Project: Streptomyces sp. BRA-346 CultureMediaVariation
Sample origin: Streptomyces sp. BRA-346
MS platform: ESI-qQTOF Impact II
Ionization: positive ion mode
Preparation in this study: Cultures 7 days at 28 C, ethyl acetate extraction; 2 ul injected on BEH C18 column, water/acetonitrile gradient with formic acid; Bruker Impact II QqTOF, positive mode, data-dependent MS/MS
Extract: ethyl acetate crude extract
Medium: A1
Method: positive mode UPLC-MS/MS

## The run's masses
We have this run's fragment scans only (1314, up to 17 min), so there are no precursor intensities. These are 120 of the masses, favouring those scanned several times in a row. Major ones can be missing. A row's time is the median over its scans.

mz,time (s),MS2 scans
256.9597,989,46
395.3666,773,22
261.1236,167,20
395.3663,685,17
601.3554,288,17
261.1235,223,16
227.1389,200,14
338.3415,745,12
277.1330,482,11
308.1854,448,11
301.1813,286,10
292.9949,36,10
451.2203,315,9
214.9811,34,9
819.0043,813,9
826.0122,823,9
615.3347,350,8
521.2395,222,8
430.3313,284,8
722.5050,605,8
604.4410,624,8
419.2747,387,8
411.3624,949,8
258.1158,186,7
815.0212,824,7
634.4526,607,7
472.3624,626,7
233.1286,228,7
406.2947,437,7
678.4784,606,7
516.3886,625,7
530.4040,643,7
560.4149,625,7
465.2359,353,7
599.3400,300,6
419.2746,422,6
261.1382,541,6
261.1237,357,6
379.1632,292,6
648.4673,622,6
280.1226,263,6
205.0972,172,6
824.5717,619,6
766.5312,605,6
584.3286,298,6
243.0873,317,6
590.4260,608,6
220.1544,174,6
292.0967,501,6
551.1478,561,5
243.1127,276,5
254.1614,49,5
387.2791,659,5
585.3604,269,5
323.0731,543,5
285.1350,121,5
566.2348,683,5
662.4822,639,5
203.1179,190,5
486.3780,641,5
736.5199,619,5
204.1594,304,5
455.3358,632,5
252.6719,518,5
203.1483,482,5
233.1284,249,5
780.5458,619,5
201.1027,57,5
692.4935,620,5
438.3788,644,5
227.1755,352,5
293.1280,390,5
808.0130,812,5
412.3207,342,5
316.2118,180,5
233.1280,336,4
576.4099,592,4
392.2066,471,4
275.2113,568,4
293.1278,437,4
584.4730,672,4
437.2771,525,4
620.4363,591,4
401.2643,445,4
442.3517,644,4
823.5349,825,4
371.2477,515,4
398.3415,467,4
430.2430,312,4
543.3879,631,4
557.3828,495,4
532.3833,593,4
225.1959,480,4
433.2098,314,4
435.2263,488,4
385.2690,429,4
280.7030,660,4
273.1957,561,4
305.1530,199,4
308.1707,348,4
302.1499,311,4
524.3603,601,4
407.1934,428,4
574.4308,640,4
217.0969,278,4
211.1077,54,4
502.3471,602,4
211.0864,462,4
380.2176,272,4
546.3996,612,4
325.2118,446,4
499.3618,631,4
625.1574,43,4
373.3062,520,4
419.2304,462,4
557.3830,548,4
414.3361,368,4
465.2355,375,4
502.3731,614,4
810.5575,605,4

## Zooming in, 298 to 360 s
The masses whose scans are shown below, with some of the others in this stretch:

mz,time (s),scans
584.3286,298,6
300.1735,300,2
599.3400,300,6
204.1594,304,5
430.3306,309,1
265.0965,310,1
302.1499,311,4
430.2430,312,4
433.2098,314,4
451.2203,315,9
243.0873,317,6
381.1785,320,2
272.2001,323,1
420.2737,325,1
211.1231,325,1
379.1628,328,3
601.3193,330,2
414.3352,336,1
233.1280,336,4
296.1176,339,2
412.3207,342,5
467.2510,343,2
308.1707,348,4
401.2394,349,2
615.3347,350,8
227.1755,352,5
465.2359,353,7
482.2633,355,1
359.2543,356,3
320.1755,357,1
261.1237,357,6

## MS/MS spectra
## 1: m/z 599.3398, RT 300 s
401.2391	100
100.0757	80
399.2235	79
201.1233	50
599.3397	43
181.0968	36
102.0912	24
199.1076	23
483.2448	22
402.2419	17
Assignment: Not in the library, but it fragments like desmethylenylnocardamine (O=C1CCC(=O)N(O)CCCCCNC(=O)CCC(=O)N(O)CCCCNC(=O)CCC(=O)N(O)CCCCCN1) offset by +12.0000 = +C. Likely C27H46N6O9, observed as [M+H]+. The link is tentative.
Fragment ions:
  m/z 100.0757 C5H10NO+
  m/z 102.0912 C5H12NO+
  m/z 181.0968 C9H13N2O2+
  m/z 199.1076 C9H15N2O3+
  m/z 201.1233 C9H17N2O3+
  m/z 399.2235 C18H31N4O6+
  m/z 401.2391 C18H33N4O6+
  m/z 599.3397 C27H47N6O9+ precursor

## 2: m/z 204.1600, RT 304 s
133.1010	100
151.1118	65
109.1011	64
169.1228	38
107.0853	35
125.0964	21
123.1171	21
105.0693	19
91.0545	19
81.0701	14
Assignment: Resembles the [M+NH4]+ spectrum of 5-(6-Methyl-6-hydroxyheptyl)furan-2(5H)-one (CC(C)(O)CCCCCC1C=CC(=O)O1, m/z 230.1751); the precursor differs by -C2H2. Ion C10H22NO3+, neutral C10H18O3. The scaffold is a hypothesis.
Fragment ions:
  m/z 81.0701 C6H9+
  m/z 91.0545 C7H7+
  m/z 105.0693 C8H9+
  m/z 107.0853 C8H11+
  m/z 109.1011 C8H13+
  m/z 123.1171 C9H15+
  m/z 133.1010 C10H13+
  m/z 151.1118 C10H15O+ (loss of 2 H2O + NH3)
  m/z 169.1228 C10H17O2+ (loss of H2O + NH3)

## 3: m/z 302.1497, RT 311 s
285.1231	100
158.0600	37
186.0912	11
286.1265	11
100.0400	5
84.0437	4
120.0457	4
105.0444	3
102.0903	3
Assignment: Ion formula C16H20N3O3+; adduct and structure open. (p = 0.98).
Fragment ions:
  m/z 84.0437 C4H6NO+
  m/z 100.0400 C4H6NO2+
  m/z 158.0600 C10H8NO+
  m/z 186.0912 C12H12NO+
  m/z 285.1231 C16H17N2O3+ (loss of NH3)

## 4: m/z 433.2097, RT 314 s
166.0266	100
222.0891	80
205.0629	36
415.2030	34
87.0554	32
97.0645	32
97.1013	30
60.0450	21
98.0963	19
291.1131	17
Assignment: Fragments with one fitting formula: 98.0963 C6H12N+, 97.1013 C7H13+, 87.0554 C3H7N2O+, 60.0450 C2H6NO+.

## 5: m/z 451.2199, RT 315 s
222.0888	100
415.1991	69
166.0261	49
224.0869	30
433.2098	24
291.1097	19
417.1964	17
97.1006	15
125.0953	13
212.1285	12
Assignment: Losses from the precursor: H2O to 433.2098, 2 H2O to 415.1991. Fragments with one fitting formula: 97.1006 C7H13+.

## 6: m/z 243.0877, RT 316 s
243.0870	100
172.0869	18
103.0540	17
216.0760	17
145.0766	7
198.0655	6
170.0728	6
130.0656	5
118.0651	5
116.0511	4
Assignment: lumichrome, C12H10N4O2, [M+H]+, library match (level 2). SMILES Cc1cc2nc3[nH]c(=O)[nH]c(=O)c3nc2cc1C. Belongs to Organoheterocyclic compounds / Pteridines and derivatives.
Fragment ions:
  m/z 103.0540 C8H7+
  m/z 118.0651 C8H8N+
  m/z 130.0656 C9H8N+
  m/z 145.0766 C9H9N2+ (loss of C3H2N2O2)
  m/z 172.0869 C10H10N3+ (loss of C2HNO2)
  m/z 198.0655 C11H8N3O+ (loss of CH3NO)
  m/z 216.0760 C11H10N3O2+ (loss of HCN)
  m/z 243.0870 C12H11N4O2+ precursor

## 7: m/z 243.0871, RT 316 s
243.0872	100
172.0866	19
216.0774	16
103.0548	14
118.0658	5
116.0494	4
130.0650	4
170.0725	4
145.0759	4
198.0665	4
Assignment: [M+H]+, C12H10N4O2, Cc1cc2nc3[nH]c(=O)[nH]c(=O)c3nc2cc1C, lumichrome [level 2].
Fragment ions:
  m/z 103.0548 C8H7+
  m/z 116.0494 C8H6N+
  m/z 118.0658 C8H8N+
  m/z 130.0650 C9H8N+
  m/z 145.0759 C9H9N2+ (loss of C3H2N2O2)
  m/z 172.0866 C10H10N3+ (loss of C2HNO2)
  m/z 198.0665 C11H8N3O+ (loss of CH3NO)
  m/z 216.0774 C11H10N3O2+ (loss of HCN)
  m/z 243.0872 C12H11N4O2+ precursor

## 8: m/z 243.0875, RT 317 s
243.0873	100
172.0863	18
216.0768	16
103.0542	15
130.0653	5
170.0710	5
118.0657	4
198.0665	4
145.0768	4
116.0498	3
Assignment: C12H10N4O2, seen as [M+H]+. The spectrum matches lumichrome, O=c1[nH]c(=O)c2nc3cc(C)c(C)cc3nc2[nH]1 (MSI level 2). (Organoheterocyclic compounds > Pteridines and derivatives).
Fragment ions:
  m/z 103.0542 C8H7+
  m/z 116.0498 C8H6N+
  m/z 118.0657 C8H8N+
  m/z 130.0653 C9H8N+
  m/z 145.0768 C9H9N2+ (loss of C3H2N2O2)
  m/z 170.0710 C10H8N3+ (loss of C2H3NO2)
  m/z 172.0863 C10H10N3+ (loss of C2HNO2)
  m/z 198.0665 C11H8N3O+ (loss of CH3NO)
  m/z 216.0768 C11H10N3O2+ (loss of HCN)
  m/z 243.0873 C12H11N4O2+ precursor

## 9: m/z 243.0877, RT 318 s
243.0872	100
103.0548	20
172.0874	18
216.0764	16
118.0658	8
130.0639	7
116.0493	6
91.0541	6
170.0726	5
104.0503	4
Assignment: C12H10N4O2, [M+H]+: lumichrome or an isomer (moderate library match). Cc1cc2nc3[nH]c(=O)[nH]c(=O)c3nc2cc1C. Class: Organoheterocyclic compounds / Pteridines and derivatives.
Fragment ions:
  m/z 91.0541 C7H7+
  m/z 103.0548 C8H7+
  m/z 104.0503 C7H6N+
  m/z 116.0493 C8H6N+
  m/z 118.0658 C8H8N+
  m/z 172.0874 C10H10N3+ (loss of C2HNO2)
  m/z 216.0764 C11H10N3O2+ (loss of HCN)
  m/z 243.0872 C12H11N4O2+ precursor

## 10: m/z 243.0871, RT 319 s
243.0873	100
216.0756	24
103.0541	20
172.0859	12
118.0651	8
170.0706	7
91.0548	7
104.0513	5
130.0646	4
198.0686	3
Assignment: [M+H]+ of lumichrome (C12H10N4O2); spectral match. Cc1cc2nc3[nH]c(=O)[nH]c(=O)c3nc2cc1C.
Fragment ions:
  m/z 91.0548 C7H7+
  m/z 103.0541 C8H7+
  m/z 118.0651 C8H8N+
  m/z 130.0646 C9H8N+
  m/z 170.0706 C10H8N3+ (loss of C2H3NO2)
  m/z 172.0859 C10H10N3+ (loss of C2HNO2)
  m/z 216.0756 C11H10N3O2+ (loss of HCN)
  m/z 243.0873 C12H11N4O2+ precursor

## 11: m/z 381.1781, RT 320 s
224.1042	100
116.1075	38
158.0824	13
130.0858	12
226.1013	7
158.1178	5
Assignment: Fragments with one fitting formula: 158.1178 C8H16NO2+, 116.1075 C6H14NO+.

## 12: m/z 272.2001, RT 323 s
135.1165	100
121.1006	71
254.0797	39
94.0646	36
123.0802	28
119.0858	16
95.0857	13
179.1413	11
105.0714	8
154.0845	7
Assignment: Ion formula C18H26NO+; adduct and structure open. (p = 1.00).
Fragment ions:
  m/z 94.0646 C6H8N+
  m/z 95.0857 C7H11+
  m/z 119.0858 C9H11+
  m/z 121.1006 C9H13+
  m/z 123.0802 C8H11O+
  m/z 135.1165 C10H15+

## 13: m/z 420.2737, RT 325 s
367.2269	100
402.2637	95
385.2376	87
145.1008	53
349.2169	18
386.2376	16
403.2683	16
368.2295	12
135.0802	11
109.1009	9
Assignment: Ion formula C24H38NO5+; adduct and structure open. (p = 0.99).
Fragment ions:
  m/z 109.1009 C8H13+
  m/z 135.0802 C9H11O+
  m/z 145.1008 C11H13+
  m/z 349.2169 C24H29O2+
  m/z 367.2269 C24H31O3+ (loss of 2 H2O + NH3)
  m/z 385.2376 C24H33O4+ (loss of H2O + NH3)
  m/z 402.2637 C24H36NO4+ (loss of H2O)

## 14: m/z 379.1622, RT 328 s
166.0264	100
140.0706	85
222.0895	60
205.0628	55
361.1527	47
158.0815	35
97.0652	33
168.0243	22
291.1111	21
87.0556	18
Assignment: Losses from the precursor: H2O to 361.1527. Fragments with one fitting formula: 158.0815 C7H12NO3+, 97.0652 C6H9O+, 87.0556 C3H7N2O+. Tentative formulas, best first: C17H23N4O6+ 0.19.

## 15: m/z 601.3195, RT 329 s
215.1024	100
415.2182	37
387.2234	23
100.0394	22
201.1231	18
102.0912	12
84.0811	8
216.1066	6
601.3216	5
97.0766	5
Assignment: Likely formula C26H44N6O10 ([M+H]+, ion C26H45N6O10+). (p = 0.94). Class: Macrolactams.
Fragment ions:
  m/z 84.0811 C5H10N+
  m/z 97.0766 C5H9N2+
  m/z 100.0394 C4H6NO2+
  m/z 102.0912 C5H12NO+
  m/z 201.1231 C9H17N2O3+
  m/z 215.1024 C9H15N2O4+
  m/z 415.2182 C18H31N4O7+
  m/z 601.3216 C26H45N6O10+ precursor

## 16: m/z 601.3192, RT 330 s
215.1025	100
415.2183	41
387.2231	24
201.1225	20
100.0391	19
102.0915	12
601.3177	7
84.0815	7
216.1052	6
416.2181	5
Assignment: Likely formula C26H44N6O10 ([M+H]+, ion C26H45N6O10+). (p = 0.94). Class: Macrolactams.
Fragment ions:
  m/z 84.0815 C5H10N+
  m/z 100.0391 C4H6NO2+
  m/z 102.0915 C5H12NO+
  m/z 201.1225 C9H17N2O3+
  m/z 215.1025 C9H15N2O4+
  m/z 415.2183 C18H31N4O7+
  m/z 601.3177 C26H45N6O10+ precursor

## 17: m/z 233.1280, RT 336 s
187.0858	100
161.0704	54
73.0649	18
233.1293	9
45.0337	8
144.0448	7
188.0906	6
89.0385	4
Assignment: Likely formula C13H16N2O2 ([M+H]+, ion C13H17N2O2+). (p = 0.99). Class: Diazanaphthalenes.
Fragment ions:
  m/z 45.0337 C2H5O+
  m/z 73.0649 C4H9O+
  m/z 89.0385 C7H5+
  m/z 144.0448 C9H6NO+ (loss of C4H11NO)
  m/z 161.0704 C9H9N2O+ (loss of C4H8O)
  m/z 187.0858 C11H11N2O+ (loss of C2H6O)
  m/z 233.1293 C13H17N2O2+ precursor
Ranked candidates for C13H16N2O2 [M+H]+:
  CCOCCn1c(C)nc2ccccc2c1=O (in silico): 17%
  not listed: 83%

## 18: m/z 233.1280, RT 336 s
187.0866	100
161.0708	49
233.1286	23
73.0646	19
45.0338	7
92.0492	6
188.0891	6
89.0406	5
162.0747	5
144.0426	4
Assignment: Likely formula C13H16N2O2 ([M+H]+, ion C13H17N2O2+). (p = 0.99). Class: Diazanaphthalenes.
Fragment ions:
  m/z 45.0338 C2H5O+
  m/z 73.0646 C4H9O+
  m/z 92.0492 C6H6N+
  m/z 161.0708 C9H9N2O+ (loss of C4H8O)
  m/z 187.0866 C11H11N2O+ (loss of C2H6O)
  m/z 233.1286 C13H17N2O2+ precursor
Ranked candidates for C13H16N2O2 [M+H]+:
  CCOCCn1c(C)nc2ccccc2c1=O (in silico): 17%
  not listed: 83%

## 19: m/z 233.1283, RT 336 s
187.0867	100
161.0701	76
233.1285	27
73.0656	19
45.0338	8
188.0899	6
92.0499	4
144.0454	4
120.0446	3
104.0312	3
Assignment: Likely formula C13H16N2O2 ([M+H]+, ion C13H17N2O2+). (p = 0.99). Class: Diazanaphthalenes.
Fragment ions:
  m/z 45.0338 C2H5O+
  m/z 73.0656 C4H9O+
  m/z 92.0499 C6H6N+
  m/z 161.0701 C9H9N2O+ (loss of C4H8O)
  m/z 187.0867 C11H11N2O+ (loss of C2H6O)
  m/z 233.1285 C13H17N2O2+ precursor
Ranked candidates for C13H16N2O2 [M+H]+:
  CCOCCn1c(C)nc2ccccc2c1=O (in silico): 17%
  not listed: 83%

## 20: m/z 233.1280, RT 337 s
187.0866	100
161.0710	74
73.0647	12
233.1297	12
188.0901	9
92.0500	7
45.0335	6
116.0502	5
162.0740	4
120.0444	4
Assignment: Likely formula C13H16N2O2 ([M+H]+, ion C13H17N2O2+). (p = 0.99). Class: Diazanaphthalenes.
Fragment ions:
  m/z 45.0335 C2H5O+
  m/z 73.0647 C4H9O+
  m/z 92.0500 C6H6N+
  m/z 116.0502 C8H6N+
  m/z 161.0710 C9H9N2O+ (loss of C4H8O)
  m/z 187.0866 C11H11N2O+ (loss of C2H6O)
  m/z 233.1297 C13H17N2O2+ precursor
Ranked candidates for C13H16N2O2 [M+H]+:
  CCOCCn1c(C)nc2ccccc2c1=O (in silico): 17%
  not listed: 83%

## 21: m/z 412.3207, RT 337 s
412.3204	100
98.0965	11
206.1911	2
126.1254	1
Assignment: Ion formula C27H42NO2+; adduct and structure open. (p = 1.00).
Fragment ions:
  m/z 98.0965 C6H12N+
  m/z 206.1911 C14H24N+
  m/z 412.3204 C27H42NO2+ precursor

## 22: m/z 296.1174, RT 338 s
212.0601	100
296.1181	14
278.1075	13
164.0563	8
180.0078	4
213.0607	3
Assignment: Best ion formula, uncertain: C12H18N5O2S+. (p = 0.57).
Fragment ions:
  m/z 164.0563 C6H6N5O+
  m/z 212.0601 C7H10N5OS+ (loss of C5H8O)
  m/z 278.1075 C12H16N5OS+ (loss of H2O)
  m/z 296.1181 C12H18N5O2S+ precursor

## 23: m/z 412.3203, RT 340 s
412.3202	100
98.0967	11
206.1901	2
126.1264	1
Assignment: Ion formula C27H42NO2+; adduct and structure open. (p = 1.00).
Fragment ions:
  m/z 98.0967 C6H12N+
  m/z 206.1901 C14H24N+
  m/z 412.3202 C27H42NO2+ precursor

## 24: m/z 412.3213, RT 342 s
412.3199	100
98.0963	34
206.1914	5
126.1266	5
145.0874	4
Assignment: Ion formula C27H42NO2+; adduct and structure open. (p = 1.00).
Fragment ions:
  m/z 98.0963 C6H12N+
  m/z 206.1914 C14H24N+
  m/z 412.3199 C27H42NO2+ precursor

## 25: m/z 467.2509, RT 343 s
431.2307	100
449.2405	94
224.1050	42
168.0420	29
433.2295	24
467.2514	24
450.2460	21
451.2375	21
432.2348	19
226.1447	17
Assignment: Losses from the precursor: H2O to 449.2405, 2 H2O to 431.2307. Tentative formulas, best first: C22H35N4O7+ 0.09.

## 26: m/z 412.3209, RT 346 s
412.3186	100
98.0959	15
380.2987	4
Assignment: Ion formula C27H42NO2+; adduct and structure open. (p = 0.97).
Fragment ions:
  m/z 98.0959 C6H12N+
  m/z 412.3186 C27H42NO2+ precursor

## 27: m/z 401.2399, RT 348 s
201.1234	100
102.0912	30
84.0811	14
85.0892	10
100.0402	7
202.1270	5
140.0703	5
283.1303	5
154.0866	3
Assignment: Ion formula C18H33N4O6+; adduct and structure open. (p = 1.00).
Fragment ions:
  m/z 84.0811 C5H10N+
  m/z 100.0402 C4H6NO2+
  m/z 102.0912 C5H12NO+
  m/z 140.0703 C7H10NO2+
  m/z 201.1234 C9H17N2O3+
  m/z 283.1303 C13H19N2O5+

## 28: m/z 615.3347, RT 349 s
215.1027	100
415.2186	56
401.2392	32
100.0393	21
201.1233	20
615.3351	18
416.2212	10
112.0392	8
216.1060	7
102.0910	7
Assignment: Likely formula C27H46N6O10 ([M+H]+, ion C27H47N6O10+). (p = 0.97). Class: Macrolactams.
Fragment ions:
  m/z 100.0393 C4H6NO2+
  m/z 102.0910 C5H12NO+
  m/z 112.0392 C5H6NO2+
  m/z 201.1233 C9H17N2O3+
  m/z 415.2186 C18H31N4O7+
  m/z 615.3351 C27H47N6O10+ precursor

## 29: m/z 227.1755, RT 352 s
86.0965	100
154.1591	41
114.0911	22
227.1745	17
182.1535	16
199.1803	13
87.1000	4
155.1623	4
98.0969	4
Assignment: Ion formula C12H23N2O2+; adduct and structure open. (p = 1.00). Class: Carboxylic acids and derivatives.
Fragment ions:
  m/z 86.0965 C5H12N+
  m/z 114.0911 C6H12NO+
  m/z 154.1591 C10H20N+ (loss of C2H3NO2)
  m/z 182.1535 C11H20NO+ (loss of CH3NO)
  m/z 199.1803 C11H23N2O+ (loss of CO)
  m/z 227.1745 C12H23N2O2+ precursor

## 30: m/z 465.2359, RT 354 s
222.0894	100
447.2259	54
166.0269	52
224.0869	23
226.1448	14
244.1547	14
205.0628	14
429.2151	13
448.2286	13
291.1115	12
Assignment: Losses from the precursor: H2O to 447.2259, 2 H2O to 429.2151.

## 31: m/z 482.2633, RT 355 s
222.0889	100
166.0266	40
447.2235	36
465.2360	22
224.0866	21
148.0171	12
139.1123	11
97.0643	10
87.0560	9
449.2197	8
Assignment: Losses from the precursor: NH3 to 465.2360. Fragments with one fitting formula: 139.1123 C9H15O+, 87.0560 C3H7N2O+.

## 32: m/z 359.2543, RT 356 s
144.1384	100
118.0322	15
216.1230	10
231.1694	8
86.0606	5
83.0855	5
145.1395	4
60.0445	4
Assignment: Tentative formulas, best first: C18H35N2O5+ 0.56. If right, neutral C18H34N2O5, [M+H]+. Under C18H35N2O5+: fragments: 231.1694 C11H23N2O3+, 216.1230 C10H18NO4+, 144.1384 C8H18NO+, 86.0606 C4H8NO+, 83.0855 C6H11+, 60.0445 C2H6NO+.

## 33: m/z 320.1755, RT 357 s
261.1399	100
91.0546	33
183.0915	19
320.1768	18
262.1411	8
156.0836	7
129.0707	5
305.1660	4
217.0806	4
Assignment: Likely formula C20H21N3O ([M+H]+, ion C20H22N3O+). (p = 0.98).
Fragment ions:
  m/z 91.0546 C7H7+
  m/z 129.0707 C10H9+
  m/z 183.0915 C12H11N2+
  m/z 261.1399 C18H17N2+ (loss of C2H5NO)
  m/z 320.1768 C20H22N3O+ precursor
Ranked candidates for C20H21N3O [M+H]+:
  CC(=O)NC(Cc1ccccc1)c1ncc(Cc2ccccc2)[nH]1 (in silico): 17%
  not listed: 83%

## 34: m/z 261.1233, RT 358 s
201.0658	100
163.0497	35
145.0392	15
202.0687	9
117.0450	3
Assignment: Likely formula C14H16N2O3 ([M+H]+, ion C14H17N2O3+). (p = 0.91).
Fragment ions:
  m/z 145.0392 C8H5N2O+
  m/z 163.0497 C8H7N2O2+ (loss of C6H10O)
  m/z 201.0658 C11H9N2O2+ (loss of C3H8O)

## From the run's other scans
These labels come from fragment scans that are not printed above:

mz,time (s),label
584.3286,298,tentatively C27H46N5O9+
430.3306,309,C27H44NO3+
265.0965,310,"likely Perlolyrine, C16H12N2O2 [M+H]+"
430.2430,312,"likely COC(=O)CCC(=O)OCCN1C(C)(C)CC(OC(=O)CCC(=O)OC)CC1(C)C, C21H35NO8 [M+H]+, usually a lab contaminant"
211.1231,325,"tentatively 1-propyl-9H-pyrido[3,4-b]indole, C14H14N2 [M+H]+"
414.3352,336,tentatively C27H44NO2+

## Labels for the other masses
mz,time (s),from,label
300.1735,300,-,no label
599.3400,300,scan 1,probably C27H46N6O9 [M+H]+
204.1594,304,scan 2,probably C10H18O3 [M+NH4]+
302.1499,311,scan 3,C16H20N3O3+
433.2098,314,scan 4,no label
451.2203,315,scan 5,no label
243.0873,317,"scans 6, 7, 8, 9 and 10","putatively lumichrome, C12H10N4O2 [M+H]+"
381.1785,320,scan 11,no label
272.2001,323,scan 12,C18H26NO+
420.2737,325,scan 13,C24H38NO5+
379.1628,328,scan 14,no label
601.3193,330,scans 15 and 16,probably C26H44N6O10 [M+H]+
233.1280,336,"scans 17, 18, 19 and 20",probably C13H16N2O2 [M+H]+
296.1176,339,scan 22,tentatively C12H18N5O2S+
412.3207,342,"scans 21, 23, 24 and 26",C27H42NO2+
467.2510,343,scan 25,no label
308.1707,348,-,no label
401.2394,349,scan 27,C18H33N4O6+
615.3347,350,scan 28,probably C27H46N6O10 [M+H]+
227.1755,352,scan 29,C12H23N2O2+
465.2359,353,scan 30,no label
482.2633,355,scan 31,no label
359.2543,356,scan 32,no label
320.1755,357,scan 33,probably C20H21N3O [M+H]+
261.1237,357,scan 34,probably C14H16N2O3 [M+H]+